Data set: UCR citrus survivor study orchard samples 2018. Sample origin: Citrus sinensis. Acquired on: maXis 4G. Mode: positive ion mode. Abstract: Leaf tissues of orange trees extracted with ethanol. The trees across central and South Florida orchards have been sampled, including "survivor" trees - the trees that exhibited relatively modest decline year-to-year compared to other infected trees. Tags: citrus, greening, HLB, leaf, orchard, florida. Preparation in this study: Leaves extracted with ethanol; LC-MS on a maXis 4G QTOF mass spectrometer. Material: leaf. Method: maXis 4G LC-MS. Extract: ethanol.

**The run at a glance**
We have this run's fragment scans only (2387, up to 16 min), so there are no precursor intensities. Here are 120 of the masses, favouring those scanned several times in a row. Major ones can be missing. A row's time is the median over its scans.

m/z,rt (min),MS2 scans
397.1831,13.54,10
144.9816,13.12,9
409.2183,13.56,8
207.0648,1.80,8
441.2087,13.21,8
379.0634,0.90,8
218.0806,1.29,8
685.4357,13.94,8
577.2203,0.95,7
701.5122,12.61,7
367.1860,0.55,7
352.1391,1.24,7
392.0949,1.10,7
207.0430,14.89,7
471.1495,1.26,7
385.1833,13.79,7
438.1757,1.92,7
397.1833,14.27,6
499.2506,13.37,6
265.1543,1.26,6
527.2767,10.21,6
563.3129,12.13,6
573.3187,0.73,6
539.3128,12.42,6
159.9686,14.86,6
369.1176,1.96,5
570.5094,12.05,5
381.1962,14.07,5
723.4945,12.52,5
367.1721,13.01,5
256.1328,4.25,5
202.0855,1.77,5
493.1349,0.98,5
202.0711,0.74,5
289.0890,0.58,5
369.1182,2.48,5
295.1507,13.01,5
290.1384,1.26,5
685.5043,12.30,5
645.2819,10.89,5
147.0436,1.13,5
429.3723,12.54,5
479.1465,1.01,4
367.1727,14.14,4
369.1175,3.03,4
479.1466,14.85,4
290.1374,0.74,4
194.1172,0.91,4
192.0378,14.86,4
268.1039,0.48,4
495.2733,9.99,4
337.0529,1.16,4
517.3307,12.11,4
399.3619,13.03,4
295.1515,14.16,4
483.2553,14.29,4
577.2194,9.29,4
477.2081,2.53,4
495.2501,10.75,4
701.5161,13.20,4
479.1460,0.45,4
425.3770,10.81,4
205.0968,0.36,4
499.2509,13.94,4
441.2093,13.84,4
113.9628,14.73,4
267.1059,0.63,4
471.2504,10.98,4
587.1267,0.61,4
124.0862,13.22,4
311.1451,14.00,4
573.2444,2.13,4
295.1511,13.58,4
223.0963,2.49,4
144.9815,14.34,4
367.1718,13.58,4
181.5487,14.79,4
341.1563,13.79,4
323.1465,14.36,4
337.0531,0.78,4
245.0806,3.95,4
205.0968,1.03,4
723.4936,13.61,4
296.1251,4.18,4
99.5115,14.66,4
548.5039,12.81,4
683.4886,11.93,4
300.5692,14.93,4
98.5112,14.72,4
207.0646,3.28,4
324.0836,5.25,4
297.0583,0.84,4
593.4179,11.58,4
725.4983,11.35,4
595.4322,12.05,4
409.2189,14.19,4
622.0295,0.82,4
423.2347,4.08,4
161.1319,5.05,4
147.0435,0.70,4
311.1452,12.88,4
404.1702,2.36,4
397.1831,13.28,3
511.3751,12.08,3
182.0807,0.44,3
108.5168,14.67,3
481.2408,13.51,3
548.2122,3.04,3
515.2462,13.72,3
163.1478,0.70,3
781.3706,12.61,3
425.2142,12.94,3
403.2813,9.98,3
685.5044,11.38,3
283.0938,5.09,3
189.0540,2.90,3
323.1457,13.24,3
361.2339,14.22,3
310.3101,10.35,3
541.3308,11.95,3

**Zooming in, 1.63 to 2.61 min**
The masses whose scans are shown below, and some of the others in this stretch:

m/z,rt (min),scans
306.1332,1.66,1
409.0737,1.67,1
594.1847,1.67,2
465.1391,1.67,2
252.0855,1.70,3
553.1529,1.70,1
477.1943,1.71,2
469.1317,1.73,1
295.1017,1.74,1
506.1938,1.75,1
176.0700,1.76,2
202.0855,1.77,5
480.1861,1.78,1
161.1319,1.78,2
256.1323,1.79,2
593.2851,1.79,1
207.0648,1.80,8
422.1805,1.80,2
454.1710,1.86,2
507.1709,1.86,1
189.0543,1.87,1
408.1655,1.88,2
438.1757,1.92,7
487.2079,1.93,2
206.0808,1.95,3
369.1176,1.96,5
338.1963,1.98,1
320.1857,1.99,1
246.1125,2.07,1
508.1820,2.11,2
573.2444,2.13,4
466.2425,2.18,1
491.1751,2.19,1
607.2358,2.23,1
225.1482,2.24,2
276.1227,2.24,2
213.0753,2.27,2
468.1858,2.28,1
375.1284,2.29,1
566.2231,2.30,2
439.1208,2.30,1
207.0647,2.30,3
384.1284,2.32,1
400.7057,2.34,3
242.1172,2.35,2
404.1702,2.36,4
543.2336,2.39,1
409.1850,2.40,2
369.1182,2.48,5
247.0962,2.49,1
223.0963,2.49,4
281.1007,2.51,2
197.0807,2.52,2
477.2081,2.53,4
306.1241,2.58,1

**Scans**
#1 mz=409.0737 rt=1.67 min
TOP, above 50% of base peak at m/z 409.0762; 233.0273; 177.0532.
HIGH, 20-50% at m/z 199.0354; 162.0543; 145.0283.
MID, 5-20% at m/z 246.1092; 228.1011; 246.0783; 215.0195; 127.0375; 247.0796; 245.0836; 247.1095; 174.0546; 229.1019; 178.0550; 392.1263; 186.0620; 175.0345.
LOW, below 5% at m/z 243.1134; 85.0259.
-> Not annotated.

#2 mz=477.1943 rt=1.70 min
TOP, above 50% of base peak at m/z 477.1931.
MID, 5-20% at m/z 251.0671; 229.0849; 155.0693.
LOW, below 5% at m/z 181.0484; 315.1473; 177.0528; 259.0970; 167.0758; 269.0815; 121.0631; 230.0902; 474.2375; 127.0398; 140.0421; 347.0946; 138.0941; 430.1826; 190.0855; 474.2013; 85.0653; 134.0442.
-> Fragments with one fitting formula: 155.0693 C8H11O3+.

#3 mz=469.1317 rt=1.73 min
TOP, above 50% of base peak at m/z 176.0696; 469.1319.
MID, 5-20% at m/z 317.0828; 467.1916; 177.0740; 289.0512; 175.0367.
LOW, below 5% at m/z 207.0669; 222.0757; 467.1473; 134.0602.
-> Tentative composition C19H26NaO12+. This scan alone may not settle the call.

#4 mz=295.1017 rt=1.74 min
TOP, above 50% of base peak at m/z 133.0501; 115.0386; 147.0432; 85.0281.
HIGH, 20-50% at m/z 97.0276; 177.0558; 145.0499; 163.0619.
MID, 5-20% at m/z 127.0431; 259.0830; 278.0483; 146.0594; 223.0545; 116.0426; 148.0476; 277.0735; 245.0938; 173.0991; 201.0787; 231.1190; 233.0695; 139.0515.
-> Likely formula C11H18O9 ([M+H]+, ion C11H19O9+). Estimated probability 0.79.
Peak assignments: m/z 147.0432 C9H7O2+; m/z 115.0386 C5H7O3+; m/z 97.0276 C5H5O2+; m/z 85.0281 C4H5O2+

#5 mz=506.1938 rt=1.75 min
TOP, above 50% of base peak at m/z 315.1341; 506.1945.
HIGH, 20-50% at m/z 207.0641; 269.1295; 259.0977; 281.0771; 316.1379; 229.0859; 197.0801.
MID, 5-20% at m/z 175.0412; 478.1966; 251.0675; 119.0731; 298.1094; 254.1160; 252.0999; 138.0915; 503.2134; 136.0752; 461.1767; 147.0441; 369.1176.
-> Precursor loses CO to 478.1966. Fragments with one fitting formula: 136.0752 C8H10NO+.

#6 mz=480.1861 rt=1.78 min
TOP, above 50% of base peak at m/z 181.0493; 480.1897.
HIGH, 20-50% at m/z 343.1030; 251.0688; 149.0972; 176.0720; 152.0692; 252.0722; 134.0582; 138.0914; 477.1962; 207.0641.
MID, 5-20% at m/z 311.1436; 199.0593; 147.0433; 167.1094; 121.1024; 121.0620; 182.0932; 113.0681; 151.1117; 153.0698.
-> No confident match or formula.

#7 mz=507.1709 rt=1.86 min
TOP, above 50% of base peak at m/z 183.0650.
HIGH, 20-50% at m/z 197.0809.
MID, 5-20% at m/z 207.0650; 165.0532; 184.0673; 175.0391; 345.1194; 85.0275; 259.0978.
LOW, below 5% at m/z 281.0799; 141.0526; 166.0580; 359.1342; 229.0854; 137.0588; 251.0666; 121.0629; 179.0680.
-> Precursor loses C12H20O10 to 183.0650. Fragments with one fitting formula: 85.0275 C4H5O2+.

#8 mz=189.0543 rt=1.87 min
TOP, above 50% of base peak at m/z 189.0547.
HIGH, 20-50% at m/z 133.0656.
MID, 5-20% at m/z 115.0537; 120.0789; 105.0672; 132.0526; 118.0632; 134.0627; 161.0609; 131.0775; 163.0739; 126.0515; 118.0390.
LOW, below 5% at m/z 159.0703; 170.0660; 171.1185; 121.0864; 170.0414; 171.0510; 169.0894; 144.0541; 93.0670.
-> Precursor loses C2H2O3 to 115.0537. Fragments with one fitting formula: 115.0537 C9H7+.

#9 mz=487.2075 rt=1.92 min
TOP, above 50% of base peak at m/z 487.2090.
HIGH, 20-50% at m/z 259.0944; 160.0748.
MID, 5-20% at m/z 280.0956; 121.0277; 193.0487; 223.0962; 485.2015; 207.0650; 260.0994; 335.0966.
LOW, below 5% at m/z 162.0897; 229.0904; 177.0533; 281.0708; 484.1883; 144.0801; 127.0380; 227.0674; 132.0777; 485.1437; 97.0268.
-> Fragments with one fitting formula: 144.0801 C10H10N+, 127.0380 C6H7O3+.

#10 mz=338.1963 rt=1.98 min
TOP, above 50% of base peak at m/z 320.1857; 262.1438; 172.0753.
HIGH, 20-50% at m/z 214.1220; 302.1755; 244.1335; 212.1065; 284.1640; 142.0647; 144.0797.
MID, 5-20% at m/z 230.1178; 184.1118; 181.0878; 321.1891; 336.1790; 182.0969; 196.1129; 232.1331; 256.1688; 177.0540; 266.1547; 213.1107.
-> Tentative composition C18H28NO5+.

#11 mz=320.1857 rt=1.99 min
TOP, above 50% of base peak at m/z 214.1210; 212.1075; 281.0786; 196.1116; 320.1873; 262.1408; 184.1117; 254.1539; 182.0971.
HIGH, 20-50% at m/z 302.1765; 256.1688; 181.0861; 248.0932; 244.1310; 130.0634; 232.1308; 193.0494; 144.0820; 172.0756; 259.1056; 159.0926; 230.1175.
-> Precursor loses CH2O2 + H2O to 256.1688.

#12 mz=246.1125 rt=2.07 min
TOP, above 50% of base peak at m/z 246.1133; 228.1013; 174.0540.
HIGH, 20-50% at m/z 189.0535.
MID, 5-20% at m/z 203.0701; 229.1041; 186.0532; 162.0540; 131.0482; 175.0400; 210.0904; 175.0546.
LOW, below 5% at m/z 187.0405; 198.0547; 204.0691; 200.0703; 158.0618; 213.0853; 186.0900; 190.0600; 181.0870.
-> Precursor loses H2O to 228.1013. Candidate ion formulas, none certain: C14H16NO3+, score 0.90. The first would be C14H15NO3 as [M+H]+. Under C14H16NO3+: fragment formulas: 228.1013 C14H14NO2+, 210.0904 C14H12NO+, 203.0701 C12H11O3+, 200.0703 C12H10NO2+, 198.0547 C12H8NO2+, 189.0535 C11H9O3+, 186.0532 C11H8NO2+, 174.0540 C10H8NO2+, 162.0540 C9H8NO2+, 131.0482 C9H7O+.

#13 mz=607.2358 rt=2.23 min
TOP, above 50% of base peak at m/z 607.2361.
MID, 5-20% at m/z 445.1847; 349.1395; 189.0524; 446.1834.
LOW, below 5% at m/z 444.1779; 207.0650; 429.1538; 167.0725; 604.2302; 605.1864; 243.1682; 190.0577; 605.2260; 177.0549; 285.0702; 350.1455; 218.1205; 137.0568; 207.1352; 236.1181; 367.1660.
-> Tentative composition C28H40NaO13+. This scan alone may not settle the call. Estimated probability 0.82.
Chance of each structure for C28H40O13 [M+Na]+: COc1cc(CC(CO)C(COC2OC(CO)C(O)C(O)C2O)Cc2cc(OC)c(O)c(OC)c2)cc(OC)c1O 14%; COc1cc(CC(CO)C(CO)Cc2cc(OC)c(OC3OC(CO)C(O)C(O)C3O)c(OC)c2)cc(OC)c1O 8%; other 78%
Peak assignments: m/z 607.2361 precursor; m/z 445.1847 C24H29O8+; m/z 349.1395 C20H22NaO4+; m/z 207.1352 C11H20NaO2+; m/z 207.0650 C11H11O4+; m/z 137.0568 C6H10NaO2+

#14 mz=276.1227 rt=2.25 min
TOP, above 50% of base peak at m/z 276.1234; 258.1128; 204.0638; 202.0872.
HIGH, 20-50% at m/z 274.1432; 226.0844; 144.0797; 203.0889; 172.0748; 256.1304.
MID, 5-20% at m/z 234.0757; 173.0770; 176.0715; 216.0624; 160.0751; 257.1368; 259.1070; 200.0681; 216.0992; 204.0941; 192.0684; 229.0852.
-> Precursor loses C3H6 to 234.0757, C5H8O4 to 144.0797. Fragments with one fitting formula: 144.0797 C10H10N+.

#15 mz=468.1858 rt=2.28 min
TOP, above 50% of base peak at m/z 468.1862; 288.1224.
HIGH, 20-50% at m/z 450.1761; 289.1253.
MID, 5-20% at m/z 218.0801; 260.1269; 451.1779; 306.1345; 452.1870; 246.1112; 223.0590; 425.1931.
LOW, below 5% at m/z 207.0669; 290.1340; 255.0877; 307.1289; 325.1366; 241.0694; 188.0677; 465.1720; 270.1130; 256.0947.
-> Likely formula C22H29NO10 ([M+H]+, ion C22H30NO10+). Estimated probability 0.79.
Peak assignments: m/z 468.1862 precursor; m/z 288.1224 C16H18NO4+; m/z 260.1269 C15H18NO3+; m/z 246.1112 C14H16NO3+; m/z 223.0590 C11H11O5+; m/z 218.0801 C12H12NO3+

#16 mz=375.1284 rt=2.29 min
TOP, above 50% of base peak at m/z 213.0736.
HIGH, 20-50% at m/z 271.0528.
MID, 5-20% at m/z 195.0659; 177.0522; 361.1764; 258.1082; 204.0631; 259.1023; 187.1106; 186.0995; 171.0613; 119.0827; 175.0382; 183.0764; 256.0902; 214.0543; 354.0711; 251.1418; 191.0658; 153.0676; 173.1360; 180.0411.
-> Tentative composition C16H23O10+. This scan alone may not settle the call. Some main peaks are unassigned, so the spectrum may be mixed.

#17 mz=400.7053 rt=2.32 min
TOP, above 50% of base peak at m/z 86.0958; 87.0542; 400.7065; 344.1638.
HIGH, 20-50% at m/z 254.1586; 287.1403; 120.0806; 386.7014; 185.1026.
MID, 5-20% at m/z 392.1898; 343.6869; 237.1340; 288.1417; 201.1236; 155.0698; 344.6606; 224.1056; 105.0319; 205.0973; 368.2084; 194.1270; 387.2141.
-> Fragments with one fitting formula: 155.0698 C8H11O3+, 120.0806 C8H10N+, 86.0958 C5H12N+. Often a marker: 120.0806 (phenylalanine immonium), 86.0958 (leucine or isoleucine immonium); isomers are possible.

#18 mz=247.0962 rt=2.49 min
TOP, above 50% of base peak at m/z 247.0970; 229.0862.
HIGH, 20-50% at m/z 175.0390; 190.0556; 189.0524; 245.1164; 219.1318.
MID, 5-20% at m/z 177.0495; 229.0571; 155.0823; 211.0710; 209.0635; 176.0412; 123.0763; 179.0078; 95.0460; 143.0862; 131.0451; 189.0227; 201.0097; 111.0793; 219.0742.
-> Precursor loses H2O to 229.0862.

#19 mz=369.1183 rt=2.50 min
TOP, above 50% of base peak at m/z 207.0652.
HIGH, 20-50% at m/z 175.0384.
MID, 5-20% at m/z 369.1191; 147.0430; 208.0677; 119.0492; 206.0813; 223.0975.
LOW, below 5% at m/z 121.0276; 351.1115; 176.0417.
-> Ion formula C17H21O9+; adduct and structure open. This scan alone may not settle the call.

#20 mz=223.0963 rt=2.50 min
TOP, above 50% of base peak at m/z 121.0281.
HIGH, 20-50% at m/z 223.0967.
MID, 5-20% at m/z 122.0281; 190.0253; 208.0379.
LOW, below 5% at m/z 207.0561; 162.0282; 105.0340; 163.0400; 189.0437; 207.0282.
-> Likely formula C12H14O4 ([M+H]+, ion C12H15O4+). Estimated probability 0.83. Likely class: Benzene and substituted derivatives. This scan alone may not settle the call.
Peak assignments: m/z 223.0967 precursor; m/z 121.0281 C7H5O2+

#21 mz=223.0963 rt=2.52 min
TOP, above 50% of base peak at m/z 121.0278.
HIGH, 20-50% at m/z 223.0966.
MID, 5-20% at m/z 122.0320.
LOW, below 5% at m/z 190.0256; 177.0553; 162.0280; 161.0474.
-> Likely formula C12H14O4 ([M+H]+, ion C12H15O4+). Estimated probability 0.90. Likely class: Benzene and substituted derivatives. This scan alone may not settle the call.
Peak assignments: m/z 223.0966 precursor; m/z 121.0278 C7H5O2+

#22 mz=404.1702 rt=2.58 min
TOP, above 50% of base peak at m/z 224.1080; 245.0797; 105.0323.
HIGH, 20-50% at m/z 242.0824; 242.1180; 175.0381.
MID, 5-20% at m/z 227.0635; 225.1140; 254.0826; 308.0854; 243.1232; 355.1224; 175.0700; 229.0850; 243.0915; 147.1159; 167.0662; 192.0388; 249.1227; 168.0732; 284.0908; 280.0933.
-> Tentative composition C21H26NO7+. This scan alone may not settle the call.

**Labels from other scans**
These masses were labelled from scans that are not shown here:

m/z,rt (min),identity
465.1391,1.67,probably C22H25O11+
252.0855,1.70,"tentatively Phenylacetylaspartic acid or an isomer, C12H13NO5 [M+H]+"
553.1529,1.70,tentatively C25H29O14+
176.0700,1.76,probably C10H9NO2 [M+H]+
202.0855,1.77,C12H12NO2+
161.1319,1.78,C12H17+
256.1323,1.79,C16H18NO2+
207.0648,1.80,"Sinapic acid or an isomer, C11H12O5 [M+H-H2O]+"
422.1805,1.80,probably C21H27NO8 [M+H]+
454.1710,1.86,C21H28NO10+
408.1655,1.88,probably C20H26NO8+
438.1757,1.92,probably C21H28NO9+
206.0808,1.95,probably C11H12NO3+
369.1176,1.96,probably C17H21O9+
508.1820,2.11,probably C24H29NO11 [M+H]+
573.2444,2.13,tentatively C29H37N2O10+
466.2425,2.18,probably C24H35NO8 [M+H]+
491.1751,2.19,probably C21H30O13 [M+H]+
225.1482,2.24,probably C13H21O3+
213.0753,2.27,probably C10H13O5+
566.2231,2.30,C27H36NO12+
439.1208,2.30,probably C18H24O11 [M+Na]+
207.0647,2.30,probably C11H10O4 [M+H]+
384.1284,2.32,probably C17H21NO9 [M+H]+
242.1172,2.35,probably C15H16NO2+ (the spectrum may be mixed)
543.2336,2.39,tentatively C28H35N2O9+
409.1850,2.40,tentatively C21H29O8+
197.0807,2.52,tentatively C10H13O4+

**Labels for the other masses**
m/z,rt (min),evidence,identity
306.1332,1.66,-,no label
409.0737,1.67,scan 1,no label
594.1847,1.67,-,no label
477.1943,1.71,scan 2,no label
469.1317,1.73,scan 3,tentatively C19H26NaO12+
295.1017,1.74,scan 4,probably C11H18O9 [M+H]+
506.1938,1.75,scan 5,no label
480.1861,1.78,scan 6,no label
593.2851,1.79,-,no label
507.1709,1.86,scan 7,no label
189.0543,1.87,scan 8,no label
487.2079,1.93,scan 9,no label
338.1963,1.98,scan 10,tentatively C18H28NO5+
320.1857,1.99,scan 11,no label
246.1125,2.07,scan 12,no label
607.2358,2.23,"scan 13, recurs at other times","tentatively C28H40NaO13+ (perhaps background, or a peak's tail)"
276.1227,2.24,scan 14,no label
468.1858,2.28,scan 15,probably C22H29NO10 [M+H]+
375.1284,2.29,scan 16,tentatively C16H23O10+ (the spectrum may be mixed)
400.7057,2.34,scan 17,no label
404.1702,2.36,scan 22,tentatively C21H26NO7+
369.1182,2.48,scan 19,probably C17H21O9+
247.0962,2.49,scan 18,no label
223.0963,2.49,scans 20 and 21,probably C12H14O4 [M+H]+
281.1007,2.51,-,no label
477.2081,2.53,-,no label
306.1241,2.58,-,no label